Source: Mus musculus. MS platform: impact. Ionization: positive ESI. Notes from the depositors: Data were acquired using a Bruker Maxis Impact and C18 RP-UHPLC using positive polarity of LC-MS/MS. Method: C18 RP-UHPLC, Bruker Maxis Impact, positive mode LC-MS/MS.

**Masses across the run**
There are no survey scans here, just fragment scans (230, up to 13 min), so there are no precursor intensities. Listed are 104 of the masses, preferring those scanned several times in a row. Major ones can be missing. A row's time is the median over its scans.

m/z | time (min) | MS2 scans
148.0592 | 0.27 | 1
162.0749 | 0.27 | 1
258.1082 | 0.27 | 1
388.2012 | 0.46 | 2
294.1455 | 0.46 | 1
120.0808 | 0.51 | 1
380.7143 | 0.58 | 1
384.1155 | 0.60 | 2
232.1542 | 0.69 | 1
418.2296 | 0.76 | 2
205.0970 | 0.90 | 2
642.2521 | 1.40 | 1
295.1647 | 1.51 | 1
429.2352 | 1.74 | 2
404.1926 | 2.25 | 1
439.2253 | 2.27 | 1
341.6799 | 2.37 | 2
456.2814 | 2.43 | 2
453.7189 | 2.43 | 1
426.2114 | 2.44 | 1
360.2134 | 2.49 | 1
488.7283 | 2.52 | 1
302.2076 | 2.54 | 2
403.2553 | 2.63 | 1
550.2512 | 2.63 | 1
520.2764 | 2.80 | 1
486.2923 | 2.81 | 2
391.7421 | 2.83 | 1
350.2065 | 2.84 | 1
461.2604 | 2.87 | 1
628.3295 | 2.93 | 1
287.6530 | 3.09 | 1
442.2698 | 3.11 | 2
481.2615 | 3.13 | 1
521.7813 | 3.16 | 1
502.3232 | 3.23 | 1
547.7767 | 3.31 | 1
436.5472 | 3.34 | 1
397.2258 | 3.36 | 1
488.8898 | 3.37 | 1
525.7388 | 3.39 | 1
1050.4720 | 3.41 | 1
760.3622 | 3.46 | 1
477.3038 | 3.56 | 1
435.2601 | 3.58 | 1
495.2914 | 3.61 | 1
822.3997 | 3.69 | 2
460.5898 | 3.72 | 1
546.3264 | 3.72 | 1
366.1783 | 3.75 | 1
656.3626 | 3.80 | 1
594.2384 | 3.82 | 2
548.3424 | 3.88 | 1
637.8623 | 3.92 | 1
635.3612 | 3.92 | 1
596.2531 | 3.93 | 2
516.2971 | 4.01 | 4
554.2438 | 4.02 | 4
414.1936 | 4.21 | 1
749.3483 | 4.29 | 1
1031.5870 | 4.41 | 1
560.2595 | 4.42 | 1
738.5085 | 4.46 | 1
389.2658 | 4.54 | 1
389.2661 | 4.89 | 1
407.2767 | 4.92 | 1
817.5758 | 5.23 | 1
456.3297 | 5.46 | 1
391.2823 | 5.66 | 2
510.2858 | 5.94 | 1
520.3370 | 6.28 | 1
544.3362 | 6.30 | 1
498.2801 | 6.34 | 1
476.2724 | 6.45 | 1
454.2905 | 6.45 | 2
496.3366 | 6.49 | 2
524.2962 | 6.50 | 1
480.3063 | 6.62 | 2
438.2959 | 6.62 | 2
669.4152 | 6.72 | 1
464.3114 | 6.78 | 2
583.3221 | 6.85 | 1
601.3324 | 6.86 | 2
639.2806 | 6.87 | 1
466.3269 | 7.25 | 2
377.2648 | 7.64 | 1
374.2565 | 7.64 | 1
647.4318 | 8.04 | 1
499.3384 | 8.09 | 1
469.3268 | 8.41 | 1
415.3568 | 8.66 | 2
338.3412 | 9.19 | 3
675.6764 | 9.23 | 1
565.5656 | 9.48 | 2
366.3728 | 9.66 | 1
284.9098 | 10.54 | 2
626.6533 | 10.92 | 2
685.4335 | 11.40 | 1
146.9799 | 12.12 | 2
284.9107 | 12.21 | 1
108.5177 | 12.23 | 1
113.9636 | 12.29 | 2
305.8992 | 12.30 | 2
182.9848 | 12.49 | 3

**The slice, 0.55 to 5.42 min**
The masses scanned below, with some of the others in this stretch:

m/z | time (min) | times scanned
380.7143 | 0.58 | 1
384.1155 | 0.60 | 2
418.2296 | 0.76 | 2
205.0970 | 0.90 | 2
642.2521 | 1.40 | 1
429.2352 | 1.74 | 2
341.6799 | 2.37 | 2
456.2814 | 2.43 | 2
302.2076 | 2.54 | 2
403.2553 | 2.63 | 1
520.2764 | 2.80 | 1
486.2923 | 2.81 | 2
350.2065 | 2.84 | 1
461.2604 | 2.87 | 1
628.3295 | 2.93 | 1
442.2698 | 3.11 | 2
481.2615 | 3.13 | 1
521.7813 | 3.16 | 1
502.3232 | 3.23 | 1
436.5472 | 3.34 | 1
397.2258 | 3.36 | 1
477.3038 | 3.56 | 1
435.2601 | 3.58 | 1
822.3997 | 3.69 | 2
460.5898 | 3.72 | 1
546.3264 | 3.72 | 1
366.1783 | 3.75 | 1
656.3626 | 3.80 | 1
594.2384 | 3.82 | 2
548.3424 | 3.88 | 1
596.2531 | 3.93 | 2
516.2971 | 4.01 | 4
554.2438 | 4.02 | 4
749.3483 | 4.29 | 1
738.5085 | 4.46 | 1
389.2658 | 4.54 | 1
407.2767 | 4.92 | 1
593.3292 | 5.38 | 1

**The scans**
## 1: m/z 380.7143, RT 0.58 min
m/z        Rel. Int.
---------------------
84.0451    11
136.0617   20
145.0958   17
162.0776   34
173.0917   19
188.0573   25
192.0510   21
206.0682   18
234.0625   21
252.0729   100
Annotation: Low-mass fragments fit 145.0958 C6H13N2O2+.

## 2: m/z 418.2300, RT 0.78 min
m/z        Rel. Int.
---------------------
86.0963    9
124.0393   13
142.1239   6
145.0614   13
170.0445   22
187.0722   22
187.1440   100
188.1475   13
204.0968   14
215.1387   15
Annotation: Likely formula C17H31N5O7 ([M+H]+, ion C17H32N5O7+). Estimated probability 0.98. Class: Polypeptides.
Ranked candidates for C17H31N5O7 [M+H]+:
CCC(C)C(NC(=O)C(N)C(C)O)C(=O)NC(CC(N)=O)C(=O)NC(C)C(=O)O (in silico) (4%)
CC(C)CC(NC(=O)C(N)C(C)O)C(=O)NC(CC(N)=O)C(=O)NC(C)C(=O)O (in silico) (4%)
CC(C)CC(N)C(=O)NC(C(=O)NC(CC(N)=O)C(=O)NC(C)C(=O)O)C(C)O (in silico) (3%)
not listed (89%)
Peak assignments:
86.0963 C5H12N+
124.0393 C6H6NO2+
187.0722 C10H9N3O+•
187.1440 C9H19N2O2+
204.0968 C7H14N3O4+
215.1387 C10H19N2O3+

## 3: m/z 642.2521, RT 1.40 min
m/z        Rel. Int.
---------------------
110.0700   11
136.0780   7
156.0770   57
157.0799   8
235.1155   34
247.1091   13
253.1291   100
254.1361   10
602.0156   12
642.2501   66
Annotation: Likely formula C29H35N7O10 ([M+H]+, ion C29H36N7O10+). Estimated probability 0.99. Class: Polypeptides.
Ranked candidates for C29H35N7O10 [M+H]+:
O=C(O)CC(NC(=O)C(Cc1ccc(O)cc1)NC(=O)C1CCC(=O)N1)C(=O)N1CCCC1C(=O)NC(Cc1cnc[nH]1)C(=O)O (in silico) (22%)
not listed (78%)
Peak assignments:
110.0700 C5H8N3+
235.1155 C10H19O6+
253.1291 C11H17N4O3+
642.2501 C29H36N7O10+ (precursor)

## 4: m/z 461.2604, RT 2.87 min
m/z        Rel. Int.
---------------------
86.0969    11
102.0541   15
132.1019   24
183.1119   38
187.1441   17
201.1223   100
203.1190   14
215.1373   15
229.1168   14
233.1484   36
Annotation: Likely formula C20H36N4O8 ([M+H]+, ion C20H37N4O8+). Estimated probability 0.97.
Ranked candidates for C20H36N4O8 [M+H]+:
CC(C)CC(NC(=O)C(NC(=O)C(NC(=O)C(N)CCC(=O)O)C(C)C)C(C)O)C(=O)O (in silico) (8%)
CCC(C)C(NC(=O)C(NC(=O)C(NC(=O)C(N)CCC(=O)O)C(C)C)C(C)O)C(=O)O (in silico) (5%)
not listed (87%)
Peak assignments:
86.0969 C5H12N+
102.0541 C4H8NO2+
132.1019 C6H14NO2+
183.1119 C9H15N2O2+
187.1441 C9H19N2O2+
201.1223 C9H17N2O3+
215.1373 C10H19N2O3+
229.1168 C10H17N2O4+
233.1484 C10H21N2O4+

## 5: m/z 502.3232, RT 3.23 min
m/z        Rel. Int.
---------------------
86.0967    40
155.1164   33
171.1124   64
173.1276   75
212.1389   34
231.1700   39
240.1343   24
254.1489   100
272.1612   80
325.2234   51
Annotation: Likely formula C23H43N5O7 ([M+H]+, ion C23H44N5O7+). Estimated probability 0.97.
Peak assignments:
86.0967 C5H12N+
155.1164 C8H15N2O+
171.1124 C8H15N2O2+
173.1276 C8H17N2O2+
212.1389 C10H18N3O2+
231.1700 C11H23N2O3+
254.1489 C12H20N3O3+

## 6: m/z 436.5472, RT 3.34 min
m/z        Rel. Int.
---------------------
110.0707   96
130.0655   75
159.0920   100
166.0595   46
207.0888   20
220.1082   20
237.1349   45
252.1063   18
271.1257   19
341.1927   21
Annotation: Low-mass fragments fit 130.0655 C9H8N+. Possible markers: 130.0655 (indole methylene).

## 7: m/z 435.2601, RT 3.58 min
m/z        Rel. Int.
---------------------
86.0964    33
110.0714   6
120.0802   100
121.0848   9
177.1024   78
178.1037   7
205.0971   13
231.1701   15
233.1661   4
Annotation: Likely formula C22H34N4O5 ([M+H]+, ion C22H35N4O5+). Estimated probability 1.00. Class: Polypeptides.
Ranked candidates for C22H34N4O5 [M+H]+:
CC(C)CC(NC(=O)C(Cc1ccccc1)NC(=O)CN)C(=O)NC(C(=O)O)C(C)C (in silico) (18%)
not listed (82%)
Peak assignments:
86.0964 C5H12N+
110.0714 C5H8N3+
120.0802 C8H10N+
177.1024 C10H13N2O+
205.0971 C11H13N2O2+
231.1701 C11H23N2O3+

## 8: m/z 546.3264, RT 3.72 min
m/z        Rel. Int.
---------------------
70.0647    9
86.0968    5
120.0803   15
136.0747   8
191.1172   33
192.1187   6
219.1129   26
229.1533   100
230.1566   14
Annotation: Likely formula C28H43N5O6 ([M+H]+, ion C28H44N5O6+). Estimated probability 0.95. Class: Polypeptides.
Peak assignments:
70.0647 C4H8N+
86.0968 C5H12N+
120.0803 C8H10N+
136.0747 C8H10NO+
191.1172 C11H15N2O+
219.1129 C12H15N2O2+
229.1533 C11H21N2O3+

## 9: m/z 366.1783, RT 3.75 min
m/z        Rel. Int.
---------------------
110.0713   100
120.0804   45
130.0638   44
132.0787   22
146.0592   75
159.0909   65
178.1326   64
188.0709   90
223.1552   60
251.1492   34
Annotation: Low-mass fragments fit 130.0638 C9H8N+, 120.0804 C8H10N+. Possible markers: 130.0638 (indole methylene), 120.0804 (phenylalanine immonium).

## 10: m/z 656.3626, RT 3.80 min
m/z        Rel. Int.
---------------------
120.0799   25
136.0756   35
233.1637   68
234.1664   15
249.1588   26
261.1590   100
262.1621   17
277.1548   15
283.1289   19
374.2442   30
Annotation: Likely formula C34H49N5O8 ([M+H]+, ion C34H50N5O8+). Estimated probability 0.99.
Ranked candidates for C34H49N5O8 [M+H]+:
CC(C)CC(NC(=O)C(N)Cc1ccccc1)C(=O)NC(CC(C)C)C(=O)NC(Cc1ccc(O)cc1)C(=O)NC(C(=O)O)C(C)O (in silico) (11%)
not listed (89%)
Peak assignments:
120.0799 C8H10N+
136.0756 C8H10NO+
233.1637 C14H21N2O+
249.1588 C14H21N2O2+
261.1590 C15H21N2O2+
277.1548 C15H21N2O3+
283.1289 C13H19N2O5+

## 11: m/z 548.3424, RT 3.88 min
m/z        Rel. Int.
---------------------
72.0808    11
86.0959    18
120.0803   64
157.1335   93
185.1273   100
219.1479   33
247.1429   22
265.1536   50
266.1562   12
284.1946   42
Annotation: Likely formula C28H45N5O6 ([M+H]+, ion C28H46N5O6+). Estimated probability 0.96. Class: Polypeptides.
Peak assignments:
72.0808 C4H10N+
86.0959 C5H12N+
120.0803 C8H10N+
157.1335 C8H17N2O+
185.1273 C9H17N2O2+
219.1479 C13H19N2O+
247.1429 C14H19N2O2+
265.1536 C14H21N2O3+
284.1946 C14H26N3O3+

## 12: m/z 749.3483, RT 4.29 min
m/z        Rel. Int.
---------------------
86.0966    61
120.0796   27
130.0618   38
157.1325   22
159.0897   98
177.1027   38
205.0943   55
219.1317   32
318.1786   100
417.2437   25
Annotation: Low-mass fragments fit 120.0796 C8H10N+, 86.0966 C5H12N+. Possible markers: 120.0796 (phenylalanine immonium), 86.0966 (leucine or isoleucine immonium).

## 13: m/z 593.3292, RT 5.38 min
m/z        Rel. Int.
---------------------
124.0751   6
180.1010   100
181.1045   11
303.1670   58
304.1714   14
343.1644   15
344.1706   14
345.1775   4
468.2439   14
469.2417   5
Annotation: Likely formula C33H44N4O6 ([M+H]+, ion C33H45N4O6+). Estimated probability 0.98.
Ranked candidates for C33H44N4O6 [M+H]+:
Urobilinogen, CCC1=C(C)C(Cc2[nH]c(Cc3[nH]c(CC4NC(=O)C(C)=C4CC)c(C)c3CCC(=O)O)c(CCC(=O)O)c2C)NC1=O (47%)
CCC1=C(C)C(Cc2[nH]c(Cc3[nH]c(CC4NC(=O)C(CC)=C4C)c(C)c3CCC(=O)O)c(CCC(=O)O)c2C)NC1=O (14%)
not listed (39%)
Peak assignments:
124.0751 C7H10NO+
180.1010 C10H14NO2+
303.1670 C17H23N2O3+
343.1644 C19H23N2O4+
344.1706 C19H24N2O4+•
345.1775 C19H25N2O4+
468.2439 C26H34N3O5+
469.2417 C25H33N4O5+

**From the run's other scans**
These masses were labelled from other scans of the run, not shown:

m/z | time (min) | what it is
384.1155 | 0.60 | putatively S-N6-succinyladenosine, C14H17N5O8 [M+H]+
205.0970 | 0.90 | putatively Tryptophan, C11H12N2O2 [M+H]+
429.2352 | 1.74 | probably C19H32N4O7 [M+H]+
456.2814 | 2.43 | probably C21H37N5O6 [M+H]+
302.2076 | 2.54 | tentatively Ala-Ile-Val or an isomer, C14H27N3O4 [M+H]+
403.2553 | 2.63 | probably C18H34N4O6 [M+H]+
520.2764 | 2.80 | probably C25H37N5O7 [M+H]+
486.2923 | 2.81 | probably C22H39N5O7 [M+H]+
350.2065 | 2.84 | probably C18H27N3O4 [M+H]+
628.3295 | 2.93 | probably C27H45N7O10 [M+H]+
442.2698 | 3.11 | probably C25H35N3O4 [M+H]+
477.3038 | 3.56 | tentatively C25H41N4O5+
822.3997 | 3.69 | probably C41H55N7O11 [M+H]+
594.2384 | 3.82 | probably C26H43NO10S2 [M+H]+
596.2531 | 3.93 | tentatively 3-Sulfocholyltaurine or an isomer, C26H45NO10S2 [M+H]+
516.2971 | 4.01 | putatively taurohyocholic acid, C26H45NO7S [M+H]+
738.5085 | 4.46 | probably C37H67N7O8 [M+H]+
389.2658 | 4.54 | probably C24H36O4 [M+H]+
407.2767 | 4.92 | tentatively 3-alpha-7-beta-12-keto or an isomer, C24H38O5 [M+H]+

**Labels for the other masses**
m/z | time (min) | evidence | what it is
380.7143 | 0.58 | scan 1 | unknown
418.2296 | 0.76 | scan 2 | probably C17H31N5O7 [M+H]+
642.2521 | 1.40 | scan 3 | probably C29H35N7O10 [M+H]+
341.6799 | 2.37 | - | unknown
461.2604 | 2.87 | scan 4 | probably C20H36N4O8 [M+H]+
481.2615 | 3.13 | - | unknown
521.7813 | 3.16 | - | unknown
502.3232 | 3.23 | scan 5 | probably C23H43N5O7 [M+H]+
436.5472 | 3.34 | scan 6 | unknown
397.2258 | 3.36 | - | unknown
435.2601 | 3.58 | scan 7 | probably C22H34N4O5 [M+H]+
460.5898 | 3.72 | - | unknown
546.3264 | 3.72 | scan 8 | probably C28H43N5O6 [M+H]+
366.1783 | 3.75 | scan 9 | unknown
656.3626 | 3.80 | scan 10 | probably C34H49N5O8 [M+H]+
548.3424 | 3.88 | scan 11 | probably C28H45N5O6 [M+H]+
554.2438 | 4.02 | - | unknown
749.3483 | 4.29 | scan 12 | unknown
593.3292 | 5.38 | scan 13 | probably C33H44N4O6 [M+H]+